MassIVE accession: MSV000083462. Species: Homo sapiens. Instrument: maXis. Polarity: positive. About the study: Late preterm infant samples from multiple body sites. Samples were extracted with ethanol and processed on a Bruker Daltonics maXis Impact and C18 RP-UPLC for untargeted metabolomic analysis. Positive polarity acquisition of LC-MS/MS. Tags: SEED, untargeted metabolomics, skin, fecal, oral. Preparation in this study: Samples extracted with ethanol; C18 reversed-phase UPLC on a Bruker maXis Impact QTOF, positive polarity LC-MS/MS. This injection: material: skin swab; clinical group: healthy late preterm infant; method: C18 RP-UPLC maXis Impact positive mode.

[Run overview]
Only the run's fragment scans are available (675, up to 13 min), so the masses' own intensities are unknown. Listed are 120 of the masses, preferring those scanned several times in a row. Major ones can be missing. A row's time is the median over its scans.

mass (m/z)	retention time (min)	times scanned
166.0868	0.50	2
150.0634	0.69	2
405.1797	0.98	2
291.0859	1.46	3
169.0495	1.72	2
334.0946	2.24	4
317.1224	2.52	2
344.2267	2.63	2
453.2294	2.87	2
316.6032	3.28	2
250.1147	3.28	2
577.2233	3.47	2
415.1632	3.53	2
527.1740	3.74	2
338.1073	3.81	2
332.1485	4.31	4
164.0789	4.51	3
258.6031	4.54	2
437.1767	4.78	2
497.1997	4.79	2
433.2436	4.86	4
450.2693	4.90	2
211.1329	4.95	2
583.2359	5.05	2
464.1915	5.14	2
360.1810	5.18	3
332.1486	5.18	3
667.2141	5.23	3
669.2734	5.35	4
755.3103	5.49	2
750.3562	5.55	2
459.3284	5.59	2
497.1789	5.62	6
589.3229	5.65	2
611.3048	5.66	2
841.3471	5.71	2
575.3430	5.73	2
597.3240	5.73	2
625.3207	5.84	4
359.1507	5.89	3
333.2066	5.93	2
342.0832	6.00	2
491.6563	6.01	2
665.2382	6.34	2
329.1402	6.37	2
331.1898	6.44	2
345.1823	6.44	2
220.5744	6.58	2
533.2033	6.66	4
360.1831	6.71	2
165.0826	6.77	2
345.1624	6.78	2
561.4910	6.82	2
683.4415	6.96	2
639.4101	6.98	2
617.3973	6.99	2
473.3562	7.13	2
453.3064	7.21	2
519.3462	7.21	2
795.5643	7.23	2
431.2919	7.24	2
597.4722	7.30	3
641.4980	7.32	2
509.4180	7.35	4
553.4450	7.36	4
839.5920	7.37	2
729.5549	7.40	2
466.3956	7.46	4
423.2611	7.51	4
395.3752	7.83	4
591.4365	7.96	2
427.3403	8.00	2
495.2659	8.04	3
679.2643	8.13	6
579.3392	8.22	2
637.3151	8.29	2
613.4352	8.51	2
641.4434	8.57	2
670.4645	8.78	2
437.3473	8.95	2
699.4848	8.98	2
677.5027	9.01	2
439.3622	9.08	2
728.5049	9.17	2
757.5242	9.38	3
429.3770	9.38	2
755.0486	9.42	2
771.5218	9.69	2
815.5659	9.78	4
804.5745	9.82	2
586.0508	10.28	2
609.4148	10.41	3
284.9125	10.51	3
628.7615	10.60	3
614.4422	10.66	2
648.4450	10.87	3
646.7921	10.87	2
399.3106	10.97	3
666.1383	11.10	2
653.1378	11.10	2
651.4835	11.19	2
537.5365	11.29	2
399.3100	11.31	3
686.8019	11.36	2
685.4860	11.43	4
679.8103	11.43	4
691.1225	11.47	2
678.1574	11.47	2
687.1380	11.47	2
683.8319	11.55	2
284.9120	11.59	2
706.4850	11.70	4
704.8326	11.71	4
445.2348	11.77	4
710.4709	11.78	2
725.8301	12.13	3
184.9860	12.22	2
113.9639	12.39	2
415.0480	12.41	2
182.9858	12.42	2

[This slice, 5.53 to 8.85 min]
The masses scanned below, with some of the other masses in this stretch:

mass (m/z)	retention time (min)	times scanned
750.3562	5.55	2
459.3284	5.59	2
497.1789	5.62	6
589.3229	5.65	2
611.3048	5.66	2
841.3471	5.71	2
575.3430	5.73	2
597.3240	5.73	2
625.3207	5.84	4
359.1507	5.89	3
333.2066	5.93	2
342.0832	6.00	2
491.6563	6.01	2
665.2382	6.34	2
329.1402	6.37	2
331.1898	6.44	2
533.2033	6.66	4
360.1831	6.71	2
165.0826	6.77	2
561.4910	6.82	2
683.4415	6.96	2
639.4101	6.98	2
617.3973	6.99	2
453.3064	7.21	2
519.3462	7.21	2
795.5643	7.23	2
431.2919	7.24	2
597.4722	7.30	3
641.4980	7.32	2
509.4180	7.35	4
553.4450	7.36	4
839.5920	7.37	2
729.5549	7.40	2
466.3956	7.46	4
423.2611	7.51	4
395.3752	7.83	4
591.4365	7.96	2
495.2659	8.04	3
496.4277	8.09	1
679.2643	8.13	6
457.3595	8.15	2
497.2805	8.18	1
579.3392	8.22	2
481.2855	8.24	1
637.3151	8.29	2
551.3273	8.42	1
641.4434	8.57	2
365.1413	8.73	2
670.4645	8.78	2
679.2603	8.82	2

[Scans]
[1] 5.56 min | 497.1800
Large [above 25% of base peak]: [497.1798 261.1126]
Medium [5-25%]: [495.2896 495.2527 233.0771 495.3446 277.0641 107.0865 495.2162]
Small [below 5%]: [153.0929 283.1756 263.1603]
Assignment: Ion formula C25H30NaO9+; adduct and structure open. A better scan would help confirm this.

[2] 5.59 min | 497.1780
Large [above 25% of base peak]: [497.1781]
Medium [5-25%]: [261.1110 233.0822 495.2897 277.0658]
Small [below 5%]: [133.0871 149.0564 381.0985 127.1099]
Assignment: Best ion formula, uncertain: C25H30NaO9+. (p = 0.62).
Fragment ions: m/z 127.1099 C8H15O+; m/z 133.0871 C6H13O3+; m/z 149.0564 C7H10NaO2+; m/z 233.0822 C13H13O4+; m/z 277.0658 C12H14NaO6+; m/z 381.0985 C19H18NaO7+; m/z 497.1781 precursor

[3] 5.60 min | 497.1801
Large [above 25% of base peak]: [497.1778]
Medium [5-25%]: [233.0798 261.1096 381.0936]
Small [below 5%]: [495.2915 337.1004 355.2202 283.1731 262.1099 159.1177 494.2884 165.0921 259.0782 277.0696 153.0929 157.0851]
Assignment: Best ion formula, uncertain: C25H30NaO9+. (p = 0.62).
Fragment ions: m/z 159.1177 C12H15+; m/z 165.0921 C10H13O2+; m/z 381.0936 C19H18NaO7+; m/z 497.1778 precursor

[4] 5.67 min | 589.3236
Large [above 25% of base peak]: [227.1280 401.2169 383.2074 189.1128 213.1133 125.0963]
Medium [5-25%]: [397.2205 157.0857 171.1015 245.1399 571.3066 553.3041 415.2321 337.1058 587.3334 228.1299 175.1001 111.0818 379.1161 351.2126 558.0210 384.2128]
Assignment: Best ion formula, uncertain: C29H49O12+.
Fragment ions: m/z 111.0818 C7H11O+; m/z 125.0963 C8H13O+; m/z 157.0857 C8H13O3+; m/z 171.1015 C9H15O3+; m/z 189.1128 C9H17O4+; m/z 213.1133 C11H17O4+; m/z 227.1280 C12H19O4+; m/z 245.1399 C12H21O5+; m/z 351.2126 C20H31O5+; m/z 383.2074 C20H31O7+; m/z 397.2205 C21H33O7+; m/z 401.2169 C20H33O8+; m/z 415.2321 C21H35O8+; m/z 553.3041 C29H45O10+; m/z 571.3066 C29H47O11+

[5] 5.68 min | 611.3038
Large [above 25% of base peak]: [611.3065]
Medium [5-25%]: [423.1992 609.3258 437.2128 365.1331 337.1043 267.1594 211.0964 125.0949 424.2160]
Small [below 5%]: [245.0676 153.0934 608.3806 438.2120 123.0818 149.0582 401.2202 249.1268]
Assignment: Best ion formula, uncertain: C29H48NaO12+.
Fragment ions: m/z 123.0818 C8H11O+; m/z 245.0676 C10H13O7+; m/z 401.2202 C20H33O8+; m/z 611.3065 precursor

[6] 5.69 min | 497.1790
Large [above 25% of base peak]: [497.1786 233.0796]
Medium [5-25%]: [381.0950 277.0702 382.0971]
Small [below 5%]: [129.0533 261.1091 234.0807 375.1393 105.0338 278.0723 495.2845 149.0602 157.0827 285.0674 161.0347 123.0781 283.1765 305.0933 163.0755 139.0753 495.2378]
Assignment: C25H30NaO9+; most likely C25H30O9 as [M+Na]+. No structure assigned. (p = 0.90). Class: Benzene and substituted derivatives.
Fragment ions: m/z 105.0338 C7H5O+; m/z 149.0602 C9H9O2+; m/z 157.0827 C6H14NaO3+; m/z 381.0950 C19H18NaO7+; m/z 497.1786 precursor

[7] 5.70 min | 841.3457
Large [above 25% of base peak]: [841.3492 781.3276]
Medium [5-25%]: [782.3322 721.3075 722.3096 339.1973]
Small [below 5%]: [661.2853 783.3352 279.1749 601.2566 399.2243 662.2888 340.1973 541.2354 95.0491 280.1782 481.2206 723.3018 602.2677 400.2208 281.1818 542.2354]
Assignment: Losses from the precursor: C2H4O2 to 781.3276, C6H12O6 to 661.2853. No formula scored well. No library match.

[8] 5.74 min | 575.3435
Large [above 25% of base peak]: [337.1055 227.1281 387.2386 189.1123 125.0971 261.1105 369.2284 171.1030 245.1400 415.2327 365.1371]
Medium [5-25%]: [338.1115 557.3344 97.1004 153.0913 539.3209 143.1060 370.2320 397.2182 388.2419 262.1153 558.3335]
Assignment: Ion formula C29H51O11+; adduct and structure open. (p = 0.98). Class: Glycerolipids.
Fragment ions: m/z 97.1004 C7H13+; m/z 125.0971 C8H13O+; m/z 143.1060 C8H15O2+; m/z 153.0913 C9H13O2+; m/z 171.1030 C9H15O3+; m/z 189.1123 C9H17O4+; m/z 227.1281 C12H19O4+; m/z 245.1400 C12H21O5+; m/z 261.1105 C15H17O4+; m/z 369.2284 C20H33O6+; m/z 387.2386 C20H35O7+; m/z 397.2182 C21H33O7+; m/z 415.2327 C21H35O8+; m/z 539.3209 C29H47O9+; m/z 557.3344 C29H49O10+

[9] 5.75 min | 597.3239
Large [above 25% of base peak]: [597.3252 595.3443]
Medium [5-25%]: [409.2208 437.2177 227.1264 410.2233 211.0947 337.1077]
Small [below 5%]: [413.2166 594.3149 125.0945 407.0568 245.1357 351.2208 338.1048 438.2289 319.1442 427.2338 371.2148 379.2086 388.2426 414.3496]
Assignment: Ion formula C29H50NaO11+; adduct and structure open. (p = 0.96). Class: Glycerolipids. A better scan would help confirm this.
Fragment ions: m/z 337.1077 C11H22NaO10+; m/z 371.2148 C21H32NaO4+; m/z 437.2177 C21H34NaO8+; m/z 597.3252 precursor

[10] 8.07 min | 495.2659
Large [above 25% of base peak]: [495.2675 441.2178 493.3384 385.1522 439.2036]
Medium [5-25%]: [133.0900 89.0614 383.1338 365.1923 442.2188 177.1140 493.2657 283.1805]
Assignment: C30H40O4P+; most likely C30H39O4P as [M+H]+. No structure assigned. A better scan would help confirm this. (p = 0.78).
Fragment ions: m/z 365.1923 C27H25O+; m/z 385.1522 C22H26O4P+; m/z 439.2036 C26H32O4P+; m/z 441.2178 C26H34O4P+; m/z 495.2675 precursor
Ranked candidates for C30H39O4P [M+H]+: tris(4-tert-butylphenyl) phosphate, CC(C)(C)c1ccc(OP(=O)(Oc2ccc(C(C)(C)C)cc2)Oc2ccc(C(C)(C)C)cc2)cc1, p=33%; tris[4-(2-methylpropyl)phenyl] phosphate, CC(C)Cc1ccc(OP(=O)(Oc2ccc(CC(C)C)cc2)Oc2ccc(CC(C)C)cc2)cc1, p=10%; other, p=57%

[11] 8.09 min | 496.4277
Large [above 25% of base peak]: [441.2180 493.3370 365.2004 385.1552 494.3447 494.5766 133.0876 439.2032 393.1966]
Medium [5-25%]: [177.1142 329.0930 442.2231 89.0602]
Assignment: Best ion formula, uncertain: C26H58NO7+. This spectrum alone may not be enough to confirm it. Much of the strong signal is not assigned to this ion.

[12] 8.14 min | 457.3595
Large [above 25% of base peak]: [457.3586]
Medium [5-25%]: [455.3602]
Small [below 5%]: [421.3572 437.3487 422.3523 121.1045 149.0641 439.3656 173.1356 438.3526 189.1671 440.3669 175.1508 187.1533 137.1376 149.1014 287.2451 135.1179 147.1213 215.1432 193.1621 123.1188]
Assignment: Losses from the precursor: HF to 437.3487. Fragments with one fitting formula: 135.1179 C10H15+. No formula scored well. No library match.

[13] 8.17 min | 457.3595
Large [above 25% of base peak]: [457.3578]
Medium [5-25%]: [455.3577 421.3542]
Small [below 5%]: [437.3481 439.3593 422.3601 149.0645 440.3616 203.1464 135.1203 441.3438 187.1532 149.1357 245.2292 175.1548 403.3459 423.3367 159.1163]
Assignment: Best ion formula, uncertain: C30H47O3+. What was isolated is the M+2 isotope of that ion.

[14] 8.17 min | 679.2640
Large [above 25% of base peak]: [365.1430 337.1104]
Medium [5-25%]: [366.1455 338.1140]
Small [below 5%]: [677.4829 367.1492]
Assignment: Ranked ion formulas (unconfirmed): C33H43O15+, score 0.23. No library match.

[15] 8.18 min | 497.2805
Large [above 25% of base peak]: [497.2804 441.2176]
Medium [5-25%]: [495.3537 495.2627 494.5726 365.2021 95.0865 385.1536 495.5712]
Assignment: [M+Na]+ of C28H43O4P; best candidate, uncertain: bis(2,4-ditert-butylphenyl) hydrogen phosphate, CC(C)(C)c1ccc(OP(=O)(O)Oc2ccc(C(C)(C)C)cc2C(C)(C)C)c(C(C)(C)C)c1. (p = 0.54). Class: Organic phosphoric acids and derivatives. Another ion of the same compound would help confirm this.
Fragment ions: m/z 95.0865 C7H11+; m/z 385.1536 C20H27NaO4P+; m/z 441.2176 C24H35NaO4P+; m/z 497.2804 precursor

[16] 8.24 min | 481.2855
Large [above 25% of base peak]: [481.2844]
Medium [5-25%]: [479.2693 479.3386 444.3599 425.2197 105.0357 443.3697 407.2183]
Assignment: Best ion formula, uncertain: C32H37N2O2+. A better scan would help confirm this.

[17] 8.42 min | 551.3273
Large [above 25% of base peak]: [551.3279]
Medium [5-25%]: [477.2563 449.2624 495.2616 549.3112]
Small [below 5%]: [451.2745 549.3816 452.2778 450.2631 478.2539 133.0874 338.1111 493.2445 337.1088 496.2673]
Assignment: Best ion formula, uncertain: C33H44FN2O4+. A better scan would help confirm this. (p = 0.73).
Fragment ions: m/z 477.2563 C29H34FN2O3+; m/z 493.2445 C29H34FN2O4+; m/z 495.2616 C29H36FN2O4+; m/z 551.3279 precursor
Ranked candidates for C33H43FN2O4 [M+H]+: Cc1nc2c(cc(C3CCC(C)(C)CC3)n2C)c(-c2cc(F)c3c(c2C)CCCO3)c1C(OC(C)(C)C)C(=O)O, p=27%; other, p=73%

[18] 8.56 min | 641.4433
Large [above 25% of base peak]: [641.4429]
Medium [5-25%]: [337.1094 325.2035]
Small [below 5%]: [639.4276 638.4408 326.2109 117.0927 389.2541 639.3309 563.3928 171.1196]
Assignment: Losses from the precursor: C6H6 to 563.3928. Fragments with one fitting formula: 117.0927 C6H13O2+. Ranked ion formulas (unconfirmed): C39H61O7+, score 0.23. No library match.

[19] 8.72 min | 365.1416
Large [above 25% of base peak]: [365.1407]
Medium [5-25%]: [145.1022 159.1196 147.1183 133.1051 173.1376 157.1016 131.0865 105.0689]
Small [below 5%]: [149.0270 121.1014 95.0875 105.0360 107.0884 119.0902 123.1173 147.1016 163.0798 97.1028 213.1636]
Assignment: Ranked ion formulas (unconfirmed): C19H25O5S+, score 0.51. Assuming C19H25O5S+: peaks explained: 213.1636 C16H21+, 163.0798 C7H15O2S+, 159.1196 C9H19S+, 157.1016 C12H13+, 149.0270 C5H9O3S+, 147.1016 C7H15O3+, 145.1022 C11H13+, 133.1051 C7H17S+, 131.0865 C10H11+, 123.1173 C9H15+, 121.1014 C9H13+, 119.0902 C6H15S+, 105.0689 C8H9+, 105.0360 C4H9OS+, 97.1028 C7H13+. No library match.

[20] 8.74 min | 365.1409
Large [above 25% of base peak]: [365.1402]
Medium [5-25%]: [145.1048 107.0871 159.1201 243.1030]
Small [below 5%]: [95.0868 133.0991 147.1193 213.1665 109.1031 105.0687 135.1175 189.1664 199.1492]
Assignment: Best ion formula, uncertain: C20H22NaO5+. A better scan would help confirm this.

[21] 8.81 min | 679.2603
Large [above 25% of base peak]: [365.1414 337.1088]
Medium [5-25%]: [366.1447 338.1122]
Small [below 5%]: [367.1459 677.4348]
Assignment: Ranked ion formulas (unconfirmed): C33H43O15+, score 0.44. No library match.

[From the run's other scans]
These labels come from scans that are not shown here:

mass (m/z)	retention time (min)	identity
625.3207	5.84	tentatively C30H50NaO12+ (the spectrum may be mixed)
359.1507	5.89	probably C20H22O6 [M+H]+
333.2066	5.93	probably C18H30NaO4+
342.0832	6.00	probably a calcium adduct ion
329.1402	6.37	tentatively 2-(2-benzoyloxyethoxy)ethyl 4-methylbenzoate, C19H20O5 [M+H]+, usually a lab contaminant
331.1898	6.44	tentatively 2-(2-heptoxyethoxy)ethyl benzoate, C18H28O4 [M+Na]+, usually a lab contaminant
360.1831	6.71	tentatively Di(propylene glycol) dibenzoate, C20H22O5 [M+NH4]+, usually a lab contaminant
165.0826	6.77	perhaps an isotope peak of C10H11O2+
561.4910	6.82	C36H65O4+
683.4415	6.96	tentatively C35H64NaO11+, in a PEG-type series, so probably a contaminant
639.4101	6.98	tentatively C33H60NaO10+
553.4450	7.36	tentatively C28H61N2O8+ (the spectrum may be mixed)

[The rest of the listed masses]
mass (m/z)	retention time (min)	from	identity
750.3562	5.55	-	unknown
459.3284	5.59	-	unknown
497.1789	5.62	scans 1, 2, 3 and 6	probably C25H30O9 [M+Na]+
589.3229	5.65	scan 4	tentatively C29H49O12+
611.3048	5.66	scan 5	tentatively C29H48NaO12+
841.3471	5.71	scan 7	unknown
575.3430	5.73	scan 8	C29H51O11+
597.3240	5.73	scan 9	probably C29H50NaO11+
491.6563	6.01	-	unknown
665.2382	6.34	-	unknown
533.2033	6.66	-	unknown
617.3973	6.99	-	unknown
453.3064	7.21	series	probably a PEG-type polymer or detergent, in a series with steps of C2H4O
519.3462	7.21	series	probably a PEG-type polymer or detergent, in a series with steps of C2H4O
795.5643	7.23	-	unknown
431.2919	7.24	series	probably a PEG-type polymer or detergent, in a series with steps of C2H4O
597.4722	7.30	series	probably a PEG-type polymer or detergent, in a series with steps of C2H4O
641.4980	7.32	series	probably a PEG-type polymer or detergent, in a series with steps of C2H4O
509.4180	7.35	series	probably a PEG-type polymer or detergent, in a series with steps of C2H4O
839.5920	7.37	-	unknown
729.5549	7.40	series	probably a PEG-type polymer or detergent, in a series with steps of C2H4O
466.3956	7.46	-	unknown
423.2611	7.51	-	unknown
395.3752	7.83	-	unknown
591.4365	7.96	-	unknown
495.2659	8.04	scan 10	probably C30H39O4P [M+H]+
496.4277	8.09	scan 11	tentatively C26H58NO7+ (the spectrum may be mixed)
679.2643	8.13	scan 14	unknown
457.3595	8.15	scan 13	perhaps an isotope peak of C30H47O3+
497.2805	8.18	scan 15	tentatively bis(2,4-ditert-butylphenyl) hydrogen phosphate, C28H43O4P [M+Na]+, usually a lab contaminant
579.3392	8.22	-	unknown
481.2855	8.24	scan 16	tentatively C32H37N2O2+
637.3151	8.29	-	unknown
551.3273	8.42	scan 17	tentatively C33H44FN2O4+
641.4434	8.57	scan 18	unknown
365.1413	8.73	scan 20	tentatively C20H22NaO5+
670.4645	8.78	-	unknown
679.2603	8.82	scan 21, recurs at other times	unknown (perhaps background, or a peak's tail)